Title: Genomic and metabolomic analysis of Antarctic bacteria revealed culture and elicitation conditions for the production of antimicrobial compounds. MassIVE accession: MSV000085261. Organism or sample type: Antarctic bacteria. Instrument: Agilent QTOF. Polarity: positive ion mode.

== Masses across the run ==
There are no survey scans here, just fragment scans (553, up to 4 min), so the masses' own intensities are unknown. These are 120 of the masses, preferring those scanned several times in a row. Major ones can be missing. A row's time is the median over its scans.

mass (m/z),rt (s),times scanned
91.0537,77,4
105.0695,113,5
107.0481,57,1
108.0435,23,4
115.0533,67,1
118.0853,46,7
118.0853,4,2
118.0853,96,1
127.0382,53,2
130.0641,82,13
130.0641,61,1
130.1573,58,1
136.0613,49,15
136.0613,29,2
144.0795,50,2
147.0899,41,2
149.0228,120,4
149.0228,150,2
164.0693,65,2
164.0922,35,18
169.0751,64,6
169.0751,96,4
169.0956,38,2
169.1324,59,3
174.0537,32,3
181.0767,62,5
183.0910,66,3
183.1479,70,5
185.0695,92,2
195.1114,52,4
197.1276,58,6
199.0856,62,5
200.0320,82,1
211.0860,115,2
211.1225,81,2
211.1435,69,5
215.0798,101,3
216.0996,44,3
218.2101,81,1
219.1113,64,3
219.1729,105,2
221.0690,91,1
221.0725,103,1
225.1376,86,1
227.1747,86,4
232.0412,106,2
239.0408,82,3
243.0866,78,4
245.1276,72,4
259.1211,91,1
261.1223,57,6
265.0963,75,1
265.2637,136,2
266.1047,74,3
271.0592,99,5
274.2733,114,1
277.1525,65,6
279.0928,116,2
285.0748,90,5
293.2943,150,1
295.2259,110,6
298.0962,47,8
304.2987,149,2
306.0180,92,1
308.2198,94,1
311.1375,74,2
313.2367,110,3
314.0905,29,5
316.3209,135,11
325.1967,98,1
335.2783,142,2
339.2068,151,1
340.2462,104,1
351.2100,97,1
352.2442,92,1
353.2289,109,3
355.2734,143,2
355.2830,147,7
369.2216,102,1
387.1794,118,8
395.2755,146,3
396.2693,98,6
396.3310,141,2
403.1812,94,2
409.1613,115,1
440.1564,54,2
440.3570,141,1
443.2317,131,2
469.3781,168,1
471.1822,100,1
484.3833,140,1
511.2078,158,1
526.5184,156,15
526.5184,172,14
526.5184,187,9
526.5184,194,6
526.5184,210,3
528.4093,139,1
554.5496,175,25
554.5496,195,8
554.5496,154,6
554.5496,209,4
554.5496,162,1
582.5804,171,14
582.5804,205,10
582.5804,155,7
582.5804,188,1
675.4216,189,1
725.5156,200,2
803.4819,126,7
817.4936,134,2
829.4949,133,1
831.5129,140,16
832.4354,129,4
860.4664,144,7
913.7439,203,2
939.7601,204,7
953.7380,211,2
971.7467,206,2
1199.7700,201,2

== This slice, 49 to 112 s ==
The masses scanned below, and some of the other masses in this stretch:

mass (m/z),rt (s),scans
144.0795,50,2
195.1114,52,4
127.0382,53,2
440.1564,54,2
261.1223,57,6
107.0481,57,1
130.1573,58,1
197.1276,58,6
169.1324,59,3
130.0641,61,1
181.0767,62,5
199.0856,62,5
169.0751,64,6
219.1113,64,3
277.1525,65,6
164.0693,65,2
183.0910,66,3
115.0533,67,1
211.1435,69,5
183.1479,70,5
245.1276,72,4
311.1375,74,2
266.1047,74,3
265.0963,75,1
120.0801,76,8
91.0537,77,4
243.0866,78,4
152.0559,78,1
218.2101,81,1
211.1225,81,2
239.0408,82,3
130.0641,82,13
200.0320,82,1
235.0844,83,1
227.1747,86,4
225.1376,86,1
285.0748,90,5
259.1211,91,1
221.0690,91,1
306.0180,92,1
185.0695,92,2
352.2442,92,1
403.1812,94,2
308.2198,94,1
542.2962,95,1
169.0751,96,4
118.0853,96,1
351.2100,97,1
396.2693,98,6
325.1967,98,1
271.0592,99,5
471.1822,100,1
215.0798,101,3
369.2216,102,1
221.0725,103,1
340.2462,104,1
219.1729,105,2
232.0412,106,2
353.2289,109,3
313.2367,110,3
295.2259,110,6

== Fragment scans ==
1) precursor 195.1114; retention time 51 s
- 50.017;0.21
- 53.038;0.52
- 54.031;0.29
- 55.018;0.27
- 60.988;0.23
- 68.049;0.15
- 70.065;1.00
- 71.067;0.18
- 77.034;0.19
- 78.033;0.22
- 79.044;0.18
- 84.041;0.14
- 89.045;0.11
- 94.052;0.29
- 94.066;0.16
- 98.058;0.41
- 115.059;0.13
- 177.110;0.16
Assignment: Best ion formula, uncertain: C10H15N2O2+. Confidence 0.61.
Peaks:
- 94.066 = C6H8N+
- 78.033 = C5H4N+
- 70.065 = C4H8N+
- 68.049 = C4H6N+
- 55.018 = C3H3O+
- 53.038 = C4H5+

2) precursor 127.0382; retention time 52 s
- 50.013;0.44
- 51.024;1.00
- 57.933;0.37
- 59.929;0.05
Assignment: The ion is C6H7O3+. This scan alone may not settle the call. Confidence 0.97.
Peaks:
- 51.024 = C4H3+ (C2H4O3 lost)

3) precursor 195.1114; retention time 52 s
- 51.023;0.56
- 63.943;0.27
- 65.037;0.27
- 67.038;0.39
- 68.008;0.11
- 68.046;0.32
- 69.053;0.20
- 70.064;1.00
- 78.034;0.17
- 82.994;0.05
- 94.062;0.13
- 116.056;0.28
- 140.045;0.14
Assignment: The ion is C10H15N2O2+. This scan alone may not settle the call. Much of the strong signal is not assigned to this ion.

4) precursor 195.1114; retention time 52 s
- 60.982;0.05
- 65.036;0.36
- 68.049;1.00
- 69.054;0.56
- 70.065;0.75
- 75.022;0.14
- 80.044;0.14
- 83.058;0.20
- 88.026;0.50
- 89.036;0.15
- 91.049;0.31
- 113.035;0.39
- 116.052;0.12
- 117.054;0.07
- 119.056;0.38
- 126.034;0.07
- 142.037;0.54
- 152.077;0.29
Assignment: The ion is C10H15N2O2+. This scan alone may not settle the call. Confidence 0.97.
Chance of each structure for C10H14N2O2 [M+H]+:
- O=C1C2CCCN2C(=O)C2CCCN12 43%
- C=CCC1NC(=O)C2CCCN2C1=O 3%
- something else 54%
Peaks:
- 113.035 = C4H5N2O2+ (C6H10 lost)
- 91.049 = C2H7N2O2+
- 83.058 = C4H7N2+
- 70.065 = C4H8N+
- 68.049 = C4H6N+

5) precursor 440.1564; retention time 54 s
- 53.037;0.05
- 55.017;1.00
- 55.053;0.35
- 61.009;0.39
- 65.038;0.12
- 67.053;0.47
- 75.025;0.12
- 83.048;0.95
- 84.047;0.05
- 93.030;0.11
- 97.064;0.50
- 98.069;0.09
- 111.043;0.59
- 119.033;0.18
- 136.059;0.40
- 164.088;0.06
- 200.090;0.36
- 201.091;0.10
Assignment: Low-mass fragments fit 55.053 C4H7+, 55.017 C3H3O+. No confident formula. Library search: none.

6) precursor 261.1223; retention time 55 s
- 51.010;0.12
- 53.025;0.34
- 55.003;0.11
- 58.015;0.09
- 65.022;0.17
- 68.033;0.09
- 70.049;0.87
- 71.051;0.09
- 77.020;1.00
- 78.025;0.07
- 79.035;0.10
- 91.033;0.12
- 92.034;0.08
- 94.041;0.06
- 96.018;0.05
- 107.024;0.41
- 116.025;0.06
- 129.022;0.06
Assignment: The ion is C14H17N2O3+. This scan alone may not settle the call.

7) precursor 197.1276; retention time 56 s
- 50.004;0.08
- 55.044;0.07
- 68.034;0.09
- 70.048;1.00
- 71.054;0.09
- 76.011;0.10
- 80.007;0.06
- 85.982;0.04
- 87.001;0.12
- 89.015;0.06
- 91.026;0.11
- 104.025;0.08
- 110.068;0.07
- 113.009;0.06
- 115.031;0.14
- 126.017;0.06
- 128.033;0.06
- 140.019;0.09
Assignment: Best ion formula, uncertain: C10H17N2O2+. This scan alone may not settle the call. Much of the strong signal is not assigned to this ion.

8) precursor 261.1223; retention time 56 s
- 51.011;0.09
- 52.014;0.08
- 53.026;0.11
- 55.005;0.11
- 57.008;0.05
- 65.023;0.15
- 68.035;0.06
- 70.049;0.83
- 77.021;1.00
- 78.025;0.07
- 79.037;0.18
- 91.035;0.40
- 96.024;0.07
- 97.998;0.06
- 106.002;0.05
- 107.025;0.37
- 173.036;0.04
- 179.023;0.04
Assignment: The ion is C14H17N2O3+. This scan alone may not settle the call. Much of the strong signal is not assigned to this ion.

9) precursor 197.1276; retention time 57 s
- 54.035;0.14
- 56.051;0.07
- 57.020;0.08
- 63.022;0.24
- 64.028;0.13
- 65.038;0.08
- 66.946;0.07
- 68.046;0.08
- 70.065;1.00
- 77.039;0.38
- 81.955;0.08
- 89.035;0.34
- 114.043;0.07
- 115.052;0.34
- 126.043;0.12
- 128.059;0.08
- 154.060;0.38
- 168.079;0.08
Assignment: Best ion formula, uncertain: C10H17N2O2+. Confidence 0.59.
Peaks:
- 89.035 = C2H5N2O2+
- 77.039 = C6H5+
- 70.065 = C4H8N+
- 65.038 = C5H5+
- 63.022 = C5H3+
- 54.035 = C3H4N+

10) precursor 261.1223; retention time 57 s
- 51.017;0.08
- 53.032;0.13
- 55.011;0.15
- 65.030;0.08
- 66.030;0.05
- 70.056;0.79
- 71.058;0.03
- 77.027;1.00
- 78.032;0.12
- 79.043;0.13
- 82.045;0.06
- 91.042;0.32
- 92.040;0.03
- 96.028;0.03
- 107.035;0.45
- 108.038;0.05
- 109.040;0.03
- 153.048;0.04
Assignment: Best ion formula, uncertain: C14H17N2O3+. This scan alone may not settle the call.

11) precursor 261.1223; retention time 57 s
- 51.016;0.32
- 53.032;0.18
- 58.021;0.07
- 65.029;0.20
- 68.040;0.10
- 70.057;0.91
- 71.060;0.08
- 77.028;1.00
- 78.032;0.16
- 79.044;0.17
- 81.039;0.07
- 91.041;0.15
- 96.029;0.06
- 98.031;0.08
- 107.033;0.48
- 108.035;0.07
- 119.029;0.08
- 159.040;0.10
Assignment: The ion is C14H17N2O3+. This scan alone may not settle the call. Much of the strong signal is not assigned to this ion.

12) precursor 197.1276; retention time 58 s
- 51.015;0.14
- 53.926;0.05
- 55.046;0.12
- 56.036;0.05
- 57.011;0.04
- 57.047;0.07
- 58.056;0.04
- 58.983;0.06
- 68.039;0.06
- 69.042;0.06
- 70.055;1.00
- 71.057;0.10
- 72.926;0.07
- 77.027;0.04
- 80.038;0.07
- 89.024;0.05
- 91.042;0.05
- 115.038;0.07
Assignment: Best ion formula, uncertain: C10H17N2O2+. This scan alone may not settle the call. Much of the strong signal is not assigned to this ion.

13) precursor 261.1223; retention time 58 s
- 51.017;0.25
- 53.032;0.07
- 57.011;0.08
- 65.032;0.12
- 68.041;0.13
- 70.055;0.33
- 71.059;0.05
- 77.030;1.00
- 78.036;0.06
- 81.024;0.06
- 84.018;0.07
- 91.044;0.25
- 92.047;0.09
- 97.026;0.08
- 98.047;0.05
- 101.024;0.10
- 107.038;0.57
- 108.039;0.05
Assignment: Best ion formula, uncertain: C14H17N2O3+. This scan alone may not settle the call. Much of the strong signal is not assigned to this ion.

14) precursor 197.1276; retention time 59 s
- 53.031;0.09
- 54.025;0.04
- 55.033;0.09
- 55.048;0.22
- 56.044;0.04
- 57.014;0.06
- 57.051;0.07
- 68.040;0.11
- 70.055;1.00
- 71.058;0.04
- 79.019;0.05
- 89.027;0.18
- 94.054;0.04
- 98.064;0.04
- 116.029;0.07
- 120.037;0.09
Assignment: Best ion formula, uncertain: C10H17N2O2+. This scan alone may not settle the call. Much of the strong signal is not assigned to this ion.

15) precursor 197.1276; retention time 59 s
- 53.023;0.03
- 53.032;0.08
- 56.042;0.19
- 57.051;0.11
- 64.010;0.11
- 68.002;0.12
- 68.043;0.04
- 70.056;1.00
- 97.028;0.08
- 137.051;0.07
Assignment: Best ion formula, uncertain: C10H17N2O2+. This scan alone may not settle the call. Much of the strong signal is not assigned to this ion.

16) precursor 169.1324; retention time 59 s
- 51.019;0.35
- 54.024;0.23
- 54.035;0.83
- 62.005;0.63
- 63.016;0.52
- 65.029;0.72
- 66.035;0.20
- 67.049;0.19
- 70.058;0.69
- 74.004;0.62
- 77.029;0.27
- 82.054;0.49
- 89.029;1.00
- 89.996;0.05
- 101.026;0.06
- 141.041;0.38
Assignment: Best ion formula, uncertain: C9H17N2O+. This ion alone may not settle the call. Much of the strong signal is not assigned to this ion.

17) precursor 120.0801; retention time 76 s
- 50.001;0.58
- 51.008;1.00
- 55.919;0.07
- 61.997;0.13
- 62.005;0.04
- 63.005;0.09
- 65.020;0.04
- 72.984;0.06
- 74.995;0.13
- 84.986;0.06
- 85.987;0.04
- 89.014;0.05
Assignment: The ion is C8H10N+. This scan alone may not settle the call. Much of the strong signal is not assigned to this ion.

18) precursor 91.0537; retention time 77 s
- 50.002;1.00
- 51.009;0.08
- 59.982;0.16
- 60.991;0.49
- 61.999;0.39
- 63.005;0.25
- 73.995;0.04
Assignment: Best ion formula, uncertain: C7H7+. This scan alone may not settle the call. Much of the strong signal is not assigned to this ion.

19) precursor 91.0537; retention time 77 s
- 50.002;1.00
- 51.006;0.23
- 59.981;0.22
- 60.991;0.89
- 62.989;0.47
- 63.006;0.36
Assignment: Best ion formula, uncertain: C7H7+. This scan alone may not settle the call. Much of the strong signal is not assigned to this ion.

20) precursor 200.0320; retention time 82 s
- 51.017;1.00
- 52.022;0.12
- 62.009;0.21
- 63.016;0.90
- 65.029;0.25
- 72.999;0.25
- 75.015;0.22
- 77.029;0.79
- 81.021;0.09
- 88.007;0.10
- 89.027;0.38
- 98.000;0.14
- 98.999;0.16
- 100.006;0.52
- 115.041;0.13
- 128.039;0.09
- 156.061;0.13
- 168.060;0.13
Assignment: Best ion formula, uncertain: C11H6NO3+. This scan alone may not settle the call. Much of the strong signal is not assigned to this ion.

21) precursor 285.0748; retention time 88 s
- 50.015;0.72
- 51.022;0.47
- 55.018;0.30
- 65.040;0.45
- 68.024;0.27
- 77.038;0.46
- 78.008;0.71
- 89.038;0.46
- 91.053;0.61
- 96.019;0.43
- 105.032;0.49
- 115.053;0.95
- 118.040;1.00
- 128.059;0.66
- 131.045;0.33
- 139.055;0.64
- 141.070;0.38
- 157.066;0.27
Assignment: Likely formula C16H12O5 ([M+H]+, ion C16H13O5+). Confidence 0.98.
Chance of each structure for C16H12O5 [M+H]+:
- Glycitein, COc1cc2c(=O)c(-c3ccc(O)cc3)coc2cc1O 27%
- something else 73%
Peaks:
- 157.066 = C11H9O+
- 141.070 = C11H9+
- 139.055 = C11H7+
- 115.053 = C9H7+
- 105.032 = C7H5O+
- 91.053 = C7H7+
- 89.038 = C7H5+
- 77.038 = C6H5+
- 55.018 = C3H3O+
- 51.022 = C4H3+

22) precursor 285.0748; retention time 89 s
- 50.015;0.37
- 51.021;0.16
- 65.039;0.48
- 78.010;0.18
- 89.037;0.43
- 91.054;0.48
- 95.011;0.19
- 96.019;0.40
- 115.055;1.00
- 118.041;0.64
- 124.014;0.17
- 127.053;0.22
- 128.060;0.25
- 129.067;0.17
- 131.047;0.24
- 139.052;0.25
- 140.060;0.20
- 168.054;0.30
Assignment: Likely formula C16H12O5 ([M+H]+, ion C16H13O5+). Confidence 0.96.
Chance of each structure for C16H12O5 [M+H]+:
- Glycitein, COc1cc2c(=O)c(-c3ccc(O)cc3)coc2cc1O 26%
- something else 74%
Peaks:
- 127.053 = C10H7+
- 115.055 = C9H7+
- 95.011 = C5H3O2+
- 91.054 = C7H7+
- 89.037 = C7H5+
- 65.039 = C5H5+
- 51.021 = C4H3+

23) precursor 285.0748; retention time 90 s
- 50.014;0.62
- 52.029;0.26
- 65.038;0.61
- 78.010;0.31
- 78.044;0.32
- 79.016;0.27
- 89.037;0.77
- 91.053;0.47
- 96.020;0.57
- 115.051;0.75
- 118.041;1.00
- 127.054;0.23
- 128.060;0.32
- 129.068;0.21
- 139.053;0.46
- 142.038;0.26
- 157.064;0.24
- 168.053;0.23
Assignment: Likely formula C16H12O5 ([M+H]+, ion C16H13O5+). Confidence 0.97.
Chance of each structure for C16H12O5 [M+H]+:
- Glycitein, COc1cc2c(=O)c(-c3ccc(O)cc3)coc2cc1O 27%
- something else 73%
Peaks:
- 157.064 = C11H9O+
- 139.053 = C11H7+
- 129.068 = C10H9+
- 127.054 = C10H7+
- 91.053 = C7H7+
- 89.037 = C7H5+
- 79.016 = C5H3O+
- 65.038 = C5H5+

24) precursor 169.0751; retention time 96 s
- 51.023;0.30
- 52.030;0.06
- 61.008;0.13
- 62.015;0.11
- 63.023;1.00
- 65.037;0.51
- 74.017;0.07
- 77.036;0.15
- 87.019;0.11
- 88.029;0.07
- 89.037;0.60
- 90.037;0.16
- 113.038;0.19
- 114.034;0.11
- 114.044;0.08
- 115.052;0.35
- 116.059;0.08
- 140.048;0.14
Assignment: The ion is C11H9N2+. Confidence 1.00.
Peaks:
- 140.048 = C10H6N+ (CH3N lost)
- 113.038 = C9H5+ (C2H4N2 lost)
- 89.037 = C7H5+ (C4H4N2 lost)
- 65.037 = C5H5+
- 63.023 = C5H3+
- 51.023 = C4H3+

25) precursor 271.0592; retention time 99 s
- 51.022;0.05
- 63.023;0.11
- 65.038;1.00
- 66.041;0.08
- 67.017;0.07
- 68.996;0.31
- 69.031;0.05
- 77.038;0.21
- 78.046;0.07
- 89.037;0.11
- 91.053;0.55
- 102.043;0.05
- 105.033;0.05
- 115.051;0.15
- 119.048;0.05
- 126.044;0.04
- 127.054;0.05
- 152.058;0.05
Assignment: The ion is C15H11O5+. Confidence 1.00.
Peaks:
- 127.054 = C10H7+
- 119.048 = C8H7O+
- 105.033 = C7H5O+
- 91.053 = C7H7+
- 89.037 = C7H5+
- 77.038 = C6H5+
- 68.996 = C3HO2+
- 67.017 = C4H3O+
- 65.038 = C5H5+
- 63.023 = C5H3+
- 51.022 = C4H3+

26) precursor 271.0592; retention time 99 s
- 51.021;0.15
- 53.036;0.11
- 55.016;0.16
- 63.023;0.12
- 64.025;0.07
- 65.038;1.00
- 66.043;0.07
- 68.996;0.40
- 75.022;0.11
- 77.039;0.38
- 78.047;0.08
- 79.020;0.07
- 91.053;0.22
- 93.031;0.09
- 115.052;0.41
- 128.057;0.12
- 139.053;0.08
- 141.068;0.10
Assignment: The ion is C15H11O5+. Confidence 1.00.
Peaks:
- 139.053 = C11H7+
- 115.052 = C9H7+
- 91.053 = C7H7+
- 77.039 = C6H5+
- 68.996 = C3HO2+
- 65.038 = C5H5+
- 63.023 = C5H3+
- 55.016 = C3H3O+
- 51.021 = C4H3+

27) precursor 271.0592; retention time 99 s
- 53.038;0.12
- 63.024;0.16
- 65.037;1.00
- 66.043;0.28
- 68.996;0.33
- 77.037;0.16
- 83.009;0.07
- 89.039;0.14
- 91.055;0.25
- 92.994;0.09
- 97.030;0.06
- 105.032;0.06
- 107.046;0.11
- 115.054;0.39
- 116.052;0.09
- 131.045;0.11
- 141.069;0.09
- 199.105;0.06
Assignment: The ion is C15H11O5+. Confidence 1.00.
Peaks:
- 141.069 = C11H9+
- 115.054 = C9H7+
- 105.032 = C7H5O+
- 91.055 = C7H7+
- 89.039 = C7H5+
- 68.996 = C3HO2+
- 65.037 = C5H5+
- 63.024 = C5H3+
- 53.038 = C4H5+

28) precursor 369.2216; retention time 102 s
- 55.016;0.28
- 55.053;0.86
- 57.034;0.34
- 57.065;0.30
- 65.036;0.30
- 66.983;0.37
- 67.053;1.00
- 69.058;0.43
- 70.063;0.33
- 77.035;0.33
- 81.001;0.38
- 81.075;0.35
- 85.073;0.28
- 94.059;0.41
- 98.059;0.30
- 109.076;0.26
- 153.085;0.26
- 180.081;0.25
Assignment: Low-mass fragments fit 109.076 C6H9N2+, 57.034 C3H5O+, 55.053 C4H7+. No confident formula. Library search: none.

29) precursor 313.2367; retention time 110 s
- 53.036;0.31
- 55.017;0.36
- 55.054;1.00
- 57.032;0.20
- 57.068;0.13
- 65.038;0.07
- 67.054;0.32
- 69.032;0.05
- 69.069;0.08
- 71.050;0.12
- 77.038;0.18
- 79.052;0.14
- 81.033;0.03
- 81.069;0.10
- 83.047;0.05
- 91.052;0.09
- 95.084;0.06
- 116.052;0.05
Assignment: Likely formula C18H32O4 ([M+H]+, ion C18H33O4+). Confidence 0.72.
Peaks:
- 95.084 = C7H11+
- 83.047 = C5H7O+
- 81.069 = C6H9+
- 77.038 = C6H5+
- 71.050 = C4H7O+
- 69.069 = C5H9+
- 69.032 = C4H5O+
- 67.054 = C5H7+
- 65.038 = C5H5+
- 57.068 = C4H9+
- 57.032 = C3H5O+
- 55.054 = C4H7+
- 55.017 = C3H3O+

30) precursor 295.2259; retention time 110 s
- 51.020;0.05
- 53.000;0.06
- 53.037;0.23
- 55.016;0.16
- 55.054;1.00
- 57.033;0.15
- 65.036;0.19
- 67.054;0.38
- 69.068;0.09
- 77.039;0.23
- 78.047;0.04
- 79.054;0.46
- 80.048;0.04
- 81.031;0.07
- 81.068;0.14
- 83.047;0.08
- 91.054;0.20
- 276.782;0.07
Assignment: Comes out with scan 29, and together they fit one molecule, C18H32O4, as [M+H]+ there and [M+H-H2O]+ here. The ion is then C18H31O3+.
Peaks:
- 91.054 = C7H7+
- 81.068 = C6H9+
- 79.054 = C6H7+
- 77.039 = C6H5+
- 69.068 = C5H9+
- 67.054 = C5H7+
- 57.033 = C3H5O+
- 55.054 = C4H7+
- 55.016 = C3H3O+

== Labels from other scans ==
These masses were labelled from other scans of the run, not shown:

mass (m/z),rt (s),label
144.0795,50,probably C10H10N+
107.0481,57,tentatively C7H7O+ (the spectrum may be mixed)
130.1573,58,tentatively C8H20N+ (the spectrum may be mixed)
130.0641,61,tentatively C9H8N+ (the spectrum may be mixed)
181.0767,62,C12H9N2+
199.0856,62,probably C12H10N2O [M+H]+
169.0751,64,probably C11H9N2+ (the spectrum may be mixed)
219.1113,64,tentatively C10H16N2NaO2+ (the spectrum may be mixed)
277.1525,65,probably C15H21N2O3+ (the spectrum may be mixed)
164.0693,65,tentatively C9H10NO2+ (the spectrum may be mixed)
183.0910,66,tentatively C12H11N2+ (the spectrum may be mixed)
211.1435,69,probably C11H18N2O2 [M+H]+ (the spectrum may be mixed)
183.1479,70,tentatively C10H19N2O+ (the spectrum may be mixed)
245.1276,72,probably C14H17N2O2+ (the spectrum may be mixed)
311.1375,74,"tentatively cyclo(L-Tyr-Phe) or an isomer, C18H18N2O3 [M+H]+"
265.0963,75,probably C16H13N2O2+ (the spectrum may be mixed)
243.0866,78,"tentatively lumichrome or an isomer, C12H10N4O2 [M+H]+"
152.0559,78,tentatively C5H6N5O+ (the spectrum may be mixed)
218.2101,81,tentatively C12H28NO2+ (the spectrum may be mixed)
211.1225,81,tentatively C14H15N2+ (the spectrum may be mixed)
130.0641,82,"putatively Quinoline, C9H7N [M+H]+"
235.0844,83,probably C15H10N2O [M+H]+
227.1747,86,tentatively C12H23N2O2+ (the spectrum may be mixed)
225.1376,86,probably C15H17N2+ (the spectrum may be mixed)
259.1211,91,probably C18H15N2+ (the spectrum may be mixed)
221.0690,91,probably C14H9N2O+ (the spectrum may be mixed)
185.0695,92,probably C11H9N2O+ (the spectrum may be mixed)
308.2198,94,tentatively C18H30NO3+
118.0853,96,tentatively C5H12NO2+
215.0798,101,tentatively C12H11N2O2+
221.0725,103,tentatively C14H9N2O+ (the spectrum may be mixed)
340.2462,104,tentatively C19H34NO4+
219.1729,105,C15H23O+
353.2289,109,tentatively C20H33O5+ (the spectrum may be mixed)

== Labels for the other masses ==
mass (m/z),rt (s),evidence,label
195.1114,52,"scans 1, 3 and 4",tentatively C10H15N2O2+
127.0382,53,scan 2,probably C6H7O3+
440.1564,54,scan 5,not assigned
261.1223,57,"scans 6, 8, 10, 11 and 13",probably C14H17N2O3+
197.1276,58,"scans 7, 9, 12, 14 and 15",tentatively C10H17N2O2+ (the spectrum may be mixed)
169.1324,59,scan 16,tentatively C9H17N2O+ (the spectrum may be mixed)
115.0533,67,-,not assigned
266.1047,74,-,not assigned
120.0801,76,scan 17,probably C8H10N+ (the spectrum may be mixed)
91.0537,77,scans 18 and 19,tentatively C7H7+ (the spectrum may be mixed)
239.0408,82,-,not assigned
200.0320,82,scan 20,tentatively C11H6NO3+ (the spectrum may be mixed)
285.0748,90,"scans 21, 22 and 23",probably C16H12O5 [M+H]+
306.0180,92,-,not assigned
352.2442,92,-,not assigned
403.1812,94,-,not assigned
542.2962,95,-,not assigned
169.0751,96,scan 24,C11H9N2+
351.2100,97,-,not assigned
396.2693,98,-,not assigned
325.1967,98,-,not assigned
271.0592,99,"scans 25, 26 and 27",C15H11O5+
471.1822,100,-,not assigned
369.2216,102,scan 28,not assigned
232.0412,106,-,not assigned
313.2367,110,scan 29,probably C18H32O4 [M+H]+
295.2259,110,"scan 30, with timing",probably [M+H-H2O]+ of the molecule that gives 313.2367 (C18H32O4)

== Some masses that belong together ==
- At 110 s, 2 masses probably come from one molecule, C18H32O4: 313.2367 [M+H]+ and 295.2259 [M+H-H2O]+.